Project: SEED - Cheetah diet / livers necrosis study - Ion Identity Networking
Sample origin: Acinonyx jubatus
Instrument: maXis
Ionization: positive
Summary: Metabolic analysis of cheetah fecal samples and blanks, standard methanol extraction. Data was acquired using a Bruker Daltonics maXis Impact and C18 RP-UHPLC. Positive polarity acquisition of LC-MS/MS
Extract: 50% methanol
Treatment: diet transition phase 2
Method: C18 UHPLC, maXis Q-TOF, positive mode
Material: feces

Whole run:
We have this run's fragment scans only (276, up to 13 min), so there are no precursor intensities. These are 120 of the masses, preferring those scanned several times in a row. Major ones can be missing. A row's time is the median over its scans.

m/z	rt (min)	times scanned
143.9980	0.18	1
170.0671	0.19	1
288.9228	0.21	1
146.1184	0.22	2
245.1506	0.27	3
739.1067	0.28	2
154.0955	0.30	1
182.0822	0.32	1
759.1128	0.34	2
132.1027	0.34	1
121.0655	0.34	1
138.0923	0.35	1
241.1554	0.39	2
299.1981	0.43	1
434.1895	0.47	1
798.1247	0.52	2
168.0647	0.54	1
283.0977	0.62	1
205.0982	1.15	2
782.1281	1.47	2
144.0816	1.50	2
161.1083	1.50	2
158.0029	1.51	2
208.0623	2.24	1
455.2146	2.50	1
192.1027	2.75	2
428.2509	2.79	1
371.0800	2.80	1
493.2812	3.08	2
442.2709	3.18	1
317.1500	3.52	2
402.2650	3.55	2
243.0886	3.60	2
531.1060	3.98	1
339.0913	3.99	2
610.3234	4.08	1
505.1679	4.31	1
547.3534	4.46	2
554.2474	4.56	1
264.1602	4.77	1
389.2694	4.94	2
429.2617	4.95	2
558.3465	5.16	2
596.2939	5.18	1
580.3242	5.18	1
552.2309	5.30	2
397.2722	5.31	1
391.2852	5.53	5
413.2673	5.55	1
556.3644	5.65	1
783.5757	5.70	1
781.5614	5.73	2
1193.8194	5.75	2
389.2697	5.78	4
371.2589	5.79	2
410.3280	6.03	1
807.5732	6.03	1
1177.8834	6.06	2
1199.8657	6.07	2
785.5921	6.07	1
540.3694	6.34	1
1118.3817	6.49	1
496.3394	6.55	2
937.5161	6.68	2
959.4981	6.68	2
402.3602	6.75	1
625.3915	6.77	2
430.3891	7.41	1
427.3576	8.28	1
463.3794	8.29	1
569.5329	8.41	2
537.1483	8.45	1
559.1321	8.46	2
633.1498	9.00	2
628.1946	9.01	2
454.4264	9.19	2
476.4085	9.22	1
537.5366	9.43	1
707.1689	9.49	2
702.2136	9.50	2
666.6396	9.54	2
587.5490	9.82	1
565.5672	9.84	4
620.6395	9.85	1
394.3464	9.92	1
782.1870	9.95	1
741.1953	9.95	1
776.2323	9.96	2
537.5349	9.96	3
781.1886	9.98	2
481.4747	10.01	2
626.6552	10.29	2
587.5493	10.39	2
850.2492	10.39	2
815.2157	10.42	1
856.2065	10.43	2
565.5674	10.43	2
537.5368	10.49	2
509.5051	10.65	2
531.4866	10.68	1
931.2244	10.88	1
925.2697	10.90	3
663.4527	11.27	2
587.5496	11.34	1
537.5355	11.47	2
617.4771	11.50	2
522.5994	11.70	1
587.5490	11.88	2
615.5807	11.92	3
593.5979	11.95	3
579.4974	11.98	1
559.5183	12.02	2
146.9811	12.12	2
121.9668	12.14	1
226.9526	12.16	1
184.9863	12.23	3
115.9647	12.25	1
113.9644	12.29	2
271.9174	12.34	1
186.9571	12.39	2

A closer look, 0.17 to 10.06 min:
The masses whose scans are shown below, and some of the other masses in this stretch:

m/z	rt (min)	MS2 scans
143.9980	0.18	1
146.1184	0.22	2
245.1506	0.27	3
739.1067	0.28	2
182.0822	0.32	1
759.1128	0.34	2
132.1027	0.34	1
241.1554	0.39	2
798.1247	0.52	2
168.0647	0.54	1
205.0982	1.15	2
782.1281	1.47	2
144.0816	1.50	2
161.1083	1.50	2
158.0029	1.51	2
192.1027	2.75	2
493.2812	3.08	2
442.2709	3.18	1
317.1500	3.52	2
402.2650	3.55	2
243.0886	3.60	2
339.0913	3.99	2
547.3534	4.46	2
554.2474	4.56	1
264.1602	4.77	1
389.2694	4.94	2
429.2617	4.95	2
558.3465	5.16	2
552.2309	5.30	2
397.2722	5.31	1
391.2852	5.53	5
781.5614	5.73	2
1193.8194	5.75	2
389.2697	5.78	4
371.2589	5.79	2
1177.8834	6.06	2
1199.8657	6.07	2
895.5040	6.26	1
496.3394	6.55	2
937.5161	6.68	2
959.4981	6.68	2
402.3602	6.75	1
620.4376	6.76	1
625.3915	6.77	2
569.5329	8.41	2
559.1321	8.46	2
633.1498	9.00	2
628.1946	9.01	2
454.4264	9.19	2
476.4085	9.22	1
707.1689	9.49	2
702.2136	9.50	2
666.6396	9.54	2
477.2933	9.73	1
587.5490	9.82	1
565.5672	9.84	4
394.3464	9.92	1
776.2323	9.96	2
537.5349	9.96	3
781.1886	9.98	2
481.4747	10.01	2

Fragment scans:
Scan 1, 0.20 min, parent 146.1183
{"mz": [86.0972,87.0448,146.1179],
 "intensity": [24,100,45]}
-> [M]+ of C7H16NO2; best candidate, uncertain: Acetylcholine, CC(=O)OCC[N+](C)(C)C.
Possible structures for C7H16NO2 [M]+ (probability):
Acetylcholine, CC(=O)OCC[N+](C)(C)C: 0.56
Deoxycarnitine, C[N+](C)(C)CCCC(=O)O: 0.09
none of these: 0.35
Peak formulas, by exact mass:
m/z 146.1179 C7H16NO2+ (precursor)
m/z 87.0448 C4H7O2+
m/z 86.0972 C5H12N+

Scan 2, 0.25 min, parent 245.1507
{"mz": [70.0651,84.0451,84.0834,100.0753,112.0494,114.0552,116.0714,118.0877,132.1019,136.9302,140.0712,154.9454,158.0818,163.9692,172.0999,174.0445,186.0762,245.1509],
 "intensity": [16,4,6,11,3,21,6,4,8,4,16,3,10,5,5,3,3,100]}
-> C11H21N2O4+; most likely C11H21N2O4 as [M]+. No structure assigned. Class: Carboxylic acids and derivatives.
Possible structures for C11H21N2O4 [M]+ (probability):
C[N+](C)(C)C(CO)C(=O)N1CCCC1C(=O)O (in silico): 0.18
none of these: 0.82
Peak formulas, by exact mass:
m/z 245.1509 C11H21N2O4+ (precursor)
m/z 186.0762 C8H12NO4+
m/z 172.0999 C11H12N2+•
m/z 158.0818 C7H12NO3+
m/z 140.0712 C7H10NO2+
m/z 132.1019 C6H14NO2+
m/z 118.0877 C5H12NO2+
m/z 116.0714 C5H10NO2+
m/z 114.0552 C5H8NO2+
m/z 100.0753 C5H10NO+
m/z 84.0451 C4H6NO+
m/z 70.0651 C4H8N+

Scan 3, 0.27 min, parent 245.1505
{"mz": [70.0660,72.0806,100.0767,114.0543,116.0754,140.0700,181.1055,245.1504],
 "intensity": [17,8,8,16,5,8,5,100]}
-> Composition C11H21N2O4+; not identified further. This scan alone may not settle the call.

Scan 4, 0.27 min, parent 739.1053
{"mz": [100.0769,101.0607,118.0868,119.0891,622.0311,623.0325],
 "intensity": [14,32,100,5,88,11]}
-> By mass alone: 118.0868 C5H12NO2+, 101.0607 C5H9O2+, 100.0769 C5H10NO+. Formula: undetermined. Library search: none.

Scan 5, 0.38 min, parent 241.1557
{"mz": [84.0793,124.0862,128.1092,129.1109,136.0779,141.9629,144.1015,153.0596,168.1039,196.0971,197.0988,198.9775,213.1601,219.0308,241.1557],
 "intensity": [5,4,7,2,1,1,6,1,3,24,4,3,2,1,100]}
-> Composition C12H21N2O3+; not identified further. This scan alone may not settle the call.

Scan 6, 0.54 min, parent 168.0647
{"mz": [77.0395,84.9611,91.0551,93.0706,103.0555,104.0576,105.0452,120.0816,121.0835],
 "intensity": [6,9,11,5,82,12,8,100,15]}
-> By mass alone: 120.0816 C8H10N+, 105.0452 C6H5N2+, 91.0551 C7H7+, 77.0395 C6H5+. Formula: undetermined. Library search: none.

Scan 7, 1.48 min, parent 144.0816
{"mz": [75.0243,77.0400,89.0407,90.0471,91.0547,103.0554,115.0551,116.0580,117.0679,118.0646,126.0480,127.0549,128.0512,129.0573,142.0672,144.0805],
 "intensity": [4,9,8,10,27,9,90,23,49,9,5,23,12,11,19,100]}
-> Composition C10H10N+; not identified further. Class: Indoles and derivatives. This scan alone may not settle the call.
Peak formulas, by exact mass:
m/z 144.0805 C10H10N+ (precursor)
m/z 129.0573 C9H7N+•
m/z 127.0549 C10H7+
m/z 115.0551 C9H7+
m/z 103.0554 C8H7+
m/z 91.0547 C7H7+
m/z 90.0471 C7H6+•
m/z 77.0400 C6H5+

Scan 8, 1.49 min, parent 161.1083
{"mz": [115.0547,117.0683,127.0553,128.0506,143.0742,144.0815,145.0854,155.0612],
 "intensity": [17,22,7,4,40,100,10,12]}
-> [M+H]+ of C10H12N2, probably Tryptamine, NCCc1c[nH]c2ccccc12. Class: Indoles and derivatives.
Possible structures for C10H12N2 [M+H]+ (probability):
Tryptamine, NCCc1c[nH]c2ccccc12: 0.83
none of these: 0.17
Peak formulas, by exact mass:
m/z 144.0815 C10H10N+
m/z 143.0742 C10H9N+•
m/z 115.0547 C9H7+

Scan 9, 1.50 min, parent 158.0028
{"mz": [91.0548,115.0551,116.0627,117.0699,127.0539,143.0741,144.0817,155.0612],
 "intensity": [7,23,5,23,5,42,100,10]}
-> Formula: undetermined. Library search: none.

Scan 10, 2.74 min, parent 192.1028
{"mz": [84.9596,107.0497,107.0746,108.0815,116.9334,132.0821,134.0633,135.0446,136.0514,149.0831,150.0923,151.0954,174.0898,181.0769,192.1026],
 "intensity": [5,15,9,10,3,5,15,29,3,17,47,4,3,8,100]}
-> Composition C11H14NO2+; not identified further. This scan alone may not settle the call.
Peak formulas, by exact mass:
m/z 192.1026 C11H14NO2+ (precursor)
m/z 150.0923 C9H12NO+
m/z 135.0446 C8H7O2+
m/z 132.0821 C9H10N+
m/z 108.0815 C7H10N+
m/z 107.0497 C7H7O+

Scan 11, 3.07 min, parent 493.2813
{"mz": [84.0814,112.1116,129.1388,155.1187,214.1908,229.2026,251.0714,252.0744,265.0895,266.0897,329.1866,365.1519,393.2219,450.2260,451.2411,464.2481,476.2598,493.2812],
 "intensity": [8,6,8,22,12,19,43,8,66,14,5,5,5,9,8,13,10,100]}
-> Best ion formula, uncertain: C28H37N4O4+.
Possible structures for C28H36N4O4 [M+H]+ (probability):
O=C1C2c3cc(ccc3OC2c2ccc(O)cc2)C2CC(O)=NCCCN1CCCCNCCCN2: 0.34
O=C1CC2NCCCNCCCCN(CCCN1)C(=O)C=Cc1ccc(O)c(c1)Oc1ccc2cc1: 0.06
O=C1CC2NCCCNCCCCN(CCCN1)C(=O)C1c3c(cccc32)OC1c1ccc(O)cc1: 0.05
none of these: 0.55
Peak formulas, by exact mass:
m/z 493.2812 C28H37N4O4+ (precursor)
m/z 365.1519 C21H21N2O4+
m/z 329.1866 C19H25N2O3+
m/z 265.0895 C20H11N+•
m/z 251.0714 C16H11O3+
m/z 229.2026 C11H25N4O+
m/z 155.1187 C8H15N2O+
m/z 129.1388 C7H17N2+
m/z 84.0814 C5H10N+

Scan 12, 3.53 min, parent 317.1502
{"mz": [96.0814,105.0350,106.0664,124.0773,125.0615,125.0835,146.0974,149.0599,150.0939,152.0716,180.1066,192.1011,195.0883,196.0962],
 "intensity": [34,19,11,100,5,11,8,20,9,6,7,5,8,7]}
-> By mass alone: 152.0716 C8H10NO2+, 146.0974 C10H12N+, 106.0664 C7H8N+, 96.0814 C6H10N+. Formula: undetermined. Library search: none.

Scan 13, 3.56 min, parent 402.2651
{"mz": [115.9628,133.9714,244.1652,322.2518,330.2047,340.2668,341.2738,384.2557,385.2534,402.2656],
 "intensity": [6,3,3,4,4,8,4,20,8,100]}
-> Best ion formula, uncertain: C24H36NO4+. This scan alone may not settle the call.
Possible structures for C24H35NO4 [M+H]+ (probability):
Aspochalasin D, CC1=CC2C=C(C)C(C)C3C(CC(C)C)N=C(O)C23C(=O)C=CC(O)C(O)CC1: 0.12
Aspochalasin S, CC1=CC2C=C(C)C(C)C3C(CC(C)C)NC(=O)C23C(=O)CC(O)C(=O)CCC1: 0.04
Aspochalasin P, CC1=CC2C=C(C)C(C)C3C(CC(C)C)NC(=O)C23C(=O)CCC(=O)C(O)CC1: 0.03
none of these: 0.81
Peak formulas, by exact mass:
m/z 402.2656 C24H36NO4+ (precursor)
m/z 384.2557 C24H34NO3+
m/z 341.2738 C23H35NO+•
m/z 340.2668 C23H34NO+
m/z 322.2518 C20H34O3+•

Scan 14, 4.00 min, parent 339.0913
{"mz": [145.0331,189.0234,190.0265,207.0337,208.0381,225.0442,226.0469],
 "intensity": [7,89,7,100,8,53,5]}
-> Reads as siloxane background ion.

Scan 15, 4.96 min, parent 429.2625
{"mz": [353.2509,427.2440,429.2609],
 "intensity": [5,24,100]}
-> Composition C24H38NaO5+; not identified further. This scan alone may not settle the call.

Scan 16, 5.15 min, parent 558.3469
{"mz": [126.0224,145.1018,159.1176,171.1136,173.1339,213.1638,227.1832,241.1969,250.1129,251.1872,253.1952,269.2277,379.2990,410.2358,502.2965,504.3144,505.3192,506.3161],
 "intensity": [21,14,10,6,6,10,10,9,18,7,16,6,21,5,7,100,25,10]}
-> C29H52NO7S+; most likely C29H51NO7S as [M+H]+. No structure assigned. Class: Steroids and steroid derivatives.
Possible structures for C29H51NO7S [M+H]+ (probability):
CC(CCCC(C)C1CCC2C3C(O)CC4CC(O)CCC4(C)C3CC(O)C12C)C(=O)NCCS(=O)(=O)O: 0.44
none of these: 0.56
Peak formulas, by exact mass:
m/z 269.2277 C20H29+
m/z 253.1952 C19H25+
m/z 251.1872 C12H27O5+
m/z 250.1129 C10H20NO4S+
m/z 241.1969 C18H25+
m/z 227.1832 C14H27S+
m/z 173.1339 C13H17+
m/z 159.1176 C12H15+
m/z 145.1018 C11H13+
m/z 126.0224 C2H8NO3S+

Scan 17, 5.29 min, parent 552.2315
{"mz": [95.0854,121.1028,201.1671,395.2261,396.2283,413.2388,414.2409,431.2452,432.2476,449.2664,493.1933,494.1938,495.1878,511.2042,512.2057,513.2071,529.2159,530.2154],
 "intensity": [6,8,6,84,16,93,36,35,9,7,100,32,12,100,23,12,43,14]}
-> By mass alone: 95.0854 C7H11+. Tentative formulas, best first: C31H33F3N3OS+ 0.37. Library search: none.

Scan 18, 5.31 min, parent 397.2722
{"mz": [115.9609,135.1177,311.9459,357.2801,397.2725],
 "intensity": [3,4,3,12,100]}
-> Best ion formula, uncertain: C24H38NaO3+.
Peak formulas, by exact mass:
m/z 397.2725 C24H38NaO3+ (precursor)
m/z 135.1177 C10H15+

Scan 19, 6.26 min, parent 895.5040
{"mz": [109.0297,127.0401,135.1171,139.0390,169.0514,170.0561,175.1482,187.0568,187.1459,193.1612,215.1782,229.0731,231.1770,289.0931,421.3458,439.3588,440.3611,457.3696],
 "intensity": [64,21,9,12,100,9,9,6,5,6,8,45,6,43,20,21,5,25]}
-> Composition C47H75O16+; not identified further. Class: Prenol lipids.
Peak formulas, by exact mass:
m/z 457.3696 C30H49O3+
m/z 439.3588 C30H47O2+
m/z 289.0931 C12H17O8+
m/z 229.0731 C10H13O6+
m/z 175.1482 C13H19+
m/z 139.0390 C7H7O3+
m/z 135.1171 C10H15+
m/z 127.0401 C6H7O3+
m/z 109.0297 C6H5O2+

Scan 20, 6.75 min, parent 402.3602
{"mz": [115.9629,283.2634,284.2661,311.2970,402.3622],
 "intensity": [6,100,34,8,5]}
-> Composition C23H48NO4+; not identified further. This scan alone may not settle the call.
Peak formulas, by exact mass:
m/z 402.3622 C23H48NO4+ (precursor)
m/z 311.2970 C20H39O2+
m/z 283.2634 C18H35O2+

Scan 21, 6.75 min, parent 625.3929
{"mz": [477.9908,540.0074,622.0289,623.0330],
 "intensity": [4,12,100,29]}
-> Best ion formula, uncertain: C34H57O10+. The call may need more than this one scan. Some main peaks are unassigned, so the spectrum may be mixed.

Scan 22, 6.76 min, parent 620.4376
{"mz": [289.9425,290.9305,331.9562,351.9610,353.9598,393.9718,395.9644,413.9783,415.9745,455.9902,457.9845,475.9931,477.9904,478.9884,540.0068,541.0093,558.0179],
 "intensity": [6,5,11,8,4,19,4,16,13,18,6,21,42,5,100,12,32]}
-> Best ion formula, uncertain: C32H62NO10+. The call may need more than this one scan. Some main peaks are unassigned, so the spectrum may be mixed.

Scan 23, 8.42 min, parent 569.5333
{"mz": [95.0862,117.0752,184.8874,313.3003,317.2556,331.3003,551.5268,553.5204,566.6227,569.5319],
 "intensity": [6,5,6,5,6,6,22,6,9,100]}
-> Reads as inorganic or metal-containing ion. This scan alone may not settle the call.

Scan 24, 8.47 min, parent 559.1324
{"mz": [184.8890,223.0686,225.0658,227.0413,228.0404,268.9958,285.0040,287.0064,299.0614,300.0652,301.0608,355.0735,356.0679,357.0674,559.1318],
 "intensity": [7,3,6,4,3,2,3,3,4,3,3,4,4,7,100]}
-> Reads as siloxane background ion. This scan alone may not settle the call.

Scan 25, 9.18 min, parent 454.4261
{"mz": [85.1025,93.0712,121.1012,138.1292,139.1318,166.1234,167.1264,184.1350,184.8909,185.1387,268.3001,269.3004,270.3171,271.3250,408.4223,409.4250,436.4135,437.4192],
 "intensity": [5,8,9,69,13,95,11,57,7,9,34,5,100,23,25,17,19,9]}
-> [M+H]+ of C28H55NO3; a weak lead is 10-(octadecylamino)-10-oxodecanoic acid, CCCCCCCCCCCCCCCCCCNC(=O)CCCCCCCCC(=O)O or something close to it. Class: Fatty Acyls.
Peak formulas, by exact mass:
m/z 408.4223 C27H54NO+
m/z 270.3171 C18H40N+
m/z 268.3001 C18H38N+
m/z 184.1350 C10H18NO2+
m/z 166.1234 C10H16NO+
m/z 138.1292 C9H16N+
m/z 121.1012 C9H13+
m/z 93.0712 C7H9+
m/z 85.1025 C6H13+

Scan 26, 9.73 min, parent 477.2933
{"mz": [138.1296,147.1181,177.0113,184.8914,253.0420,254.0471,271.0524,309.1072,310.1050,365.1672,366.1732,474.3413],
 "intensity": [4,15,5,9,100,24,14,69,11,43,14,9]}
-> By mass alone: 147.1181 C11H15+. Tentative formulas, best first: C31H42O2P+ 0.13. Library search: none.

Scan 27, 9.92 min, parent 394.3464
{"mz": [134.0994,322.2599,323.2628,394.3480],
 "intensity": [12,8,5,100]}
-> Composition C28H44N+; not identified further. This scan alone may not settle the call.

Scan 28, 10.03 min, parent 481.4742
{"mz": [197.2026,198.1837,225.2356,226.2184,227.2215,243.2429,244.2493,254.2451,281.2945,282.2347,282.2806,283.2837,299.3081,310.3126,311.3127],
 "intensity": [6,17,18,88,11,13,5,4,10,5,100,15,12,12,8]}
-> Tentative formulas, best first: C30H61N2O2+ 0.60. If right, neutral C30H60N2O2, [M+H]+. Assuming C30H61N2O2+: peaks explained: 310.3126 C20H40NO+, 299.3081 C18H39N2O+, 282.2806 C18H36NO+, 226.2184 C14H28NO+, 197.2026 C12H25N2+. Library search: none.

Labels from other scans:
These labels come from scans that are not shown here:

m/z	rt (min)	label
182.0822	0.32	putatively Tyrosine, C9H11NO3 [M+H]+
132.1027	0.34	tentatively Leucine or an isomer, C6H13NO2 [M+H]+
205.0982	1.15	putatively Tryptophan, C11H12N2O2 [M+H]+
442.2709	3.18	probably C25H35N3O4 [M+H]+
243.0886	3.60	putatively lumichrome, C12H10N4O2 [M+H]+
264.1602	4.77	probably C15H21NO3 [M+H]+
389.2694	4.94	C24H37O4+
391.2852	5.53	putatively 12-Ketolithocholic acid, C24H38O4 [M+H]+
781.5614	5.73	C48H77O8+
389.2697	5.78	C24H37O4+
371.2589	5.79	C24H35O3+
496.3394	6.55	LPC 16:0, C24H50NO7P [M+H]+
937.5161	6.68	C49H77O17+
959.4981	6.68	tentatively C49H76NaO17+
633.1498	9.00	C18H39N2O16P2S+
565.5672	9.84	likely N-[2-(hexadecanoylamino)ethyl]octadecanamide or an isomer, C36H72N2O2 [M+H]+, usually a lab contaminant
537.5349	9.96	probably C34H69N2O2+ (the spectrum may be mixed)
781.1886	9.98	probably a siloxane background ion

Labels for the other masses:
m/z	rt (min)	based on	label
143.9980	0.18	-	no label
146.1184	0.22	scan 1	tentatively Acetylcholine, C7H16NO2 [M]+
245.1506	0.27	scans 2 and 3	probably C11H21N2O4 [M]+
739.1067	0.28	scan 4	no label
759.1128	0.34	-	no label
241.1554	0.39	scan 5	probably C12H21N2O3+
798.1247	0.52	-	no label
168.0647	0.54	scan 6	no label
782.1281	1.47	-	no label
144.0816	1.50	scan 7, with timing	probably [M+H-NH3]+ of the molecule that gives 161.1083 (likely Tryptamine)
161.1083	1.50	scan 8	likely Tryptamine, C10H12N2 [M+H]+
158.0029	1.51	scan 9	no label
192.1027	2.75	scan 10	probably C11H14NO2+
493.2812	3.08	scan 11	tentatively C28H37N4O4+
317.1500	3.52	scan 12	no label
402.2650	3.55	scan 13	tentatively C24H36NO4+
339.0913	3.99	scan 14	probably a siloxane background ion
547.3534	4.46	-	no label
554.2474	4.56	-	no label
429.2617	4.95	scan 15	probably C24H38NaO5+
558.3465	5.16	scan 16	probably C29H51NO7S [M+H]+
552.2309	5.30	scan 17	no label
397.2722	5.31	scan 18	tentatively C24H38NaO3+
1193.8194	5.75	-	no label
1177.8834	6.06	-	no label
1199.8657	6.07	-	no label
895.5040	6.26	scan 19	C47H75O16+
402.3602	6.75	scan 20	probably C23H48NO4+
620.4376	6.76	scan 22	tentatively C32H62NO10+ (the spectrum may be mixed)
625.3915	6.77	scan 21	tentatively C34H57O10+ (the spectrum may be mixed)
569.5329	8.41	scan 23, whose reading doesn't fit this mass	no label
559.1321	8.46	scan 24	probably a siloxane background ion
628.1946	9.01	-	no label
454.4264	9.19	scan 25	tentatively 10-(octadecylamino)-10-oxodecanoic acid or an isomer, C28H55NO3 [M+H]+, usually a lab contaminant
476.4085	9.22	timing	probably [M+Na]+ of the molecule that gives 454.4264 (tentatively 10-(octadecylamino)-10-oxodecanoic acid or an isomer), usually a lab contaminant
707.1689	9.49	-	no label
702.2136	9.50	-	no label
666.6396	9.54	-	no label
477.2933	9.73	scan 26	no label
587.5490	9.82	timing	probably [M+Na]+ of the molecule that gives 565.5672 (likely N-[2-(hexadecanoylamino)ethyl]octadecanamide or an isomer), usually a lab contaminant
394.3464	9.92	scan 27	probably C28H44N+
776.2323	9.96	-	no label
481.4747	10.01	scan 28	no label

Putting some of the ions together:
- At 1.50 min, 2 masses probably come from one molecule, likely Tryptamine (C10H12N2): 161.1083 [M+H]+ and 144.0816 [M+H-NH3]+.
- At 9.19 min, 2 masses probably come from one molecule, tentatively 10-(octadecylamino)-10-oxodecanoic acid or an isomer (C28H55NO3), usually a lab contaminant: 454.4264 [M+H]+ and 476.4085 [M+Na]+.
- At 9.84 min, 2 masses probably come from one molecule, likely N-[2-(hexadecanoylamino)ethyl]octadecanamide or an isomer (C36H72N2O2), usually a lab contaminant: 565.5672 [M+H]+ and 587.5490 [M+Na]+.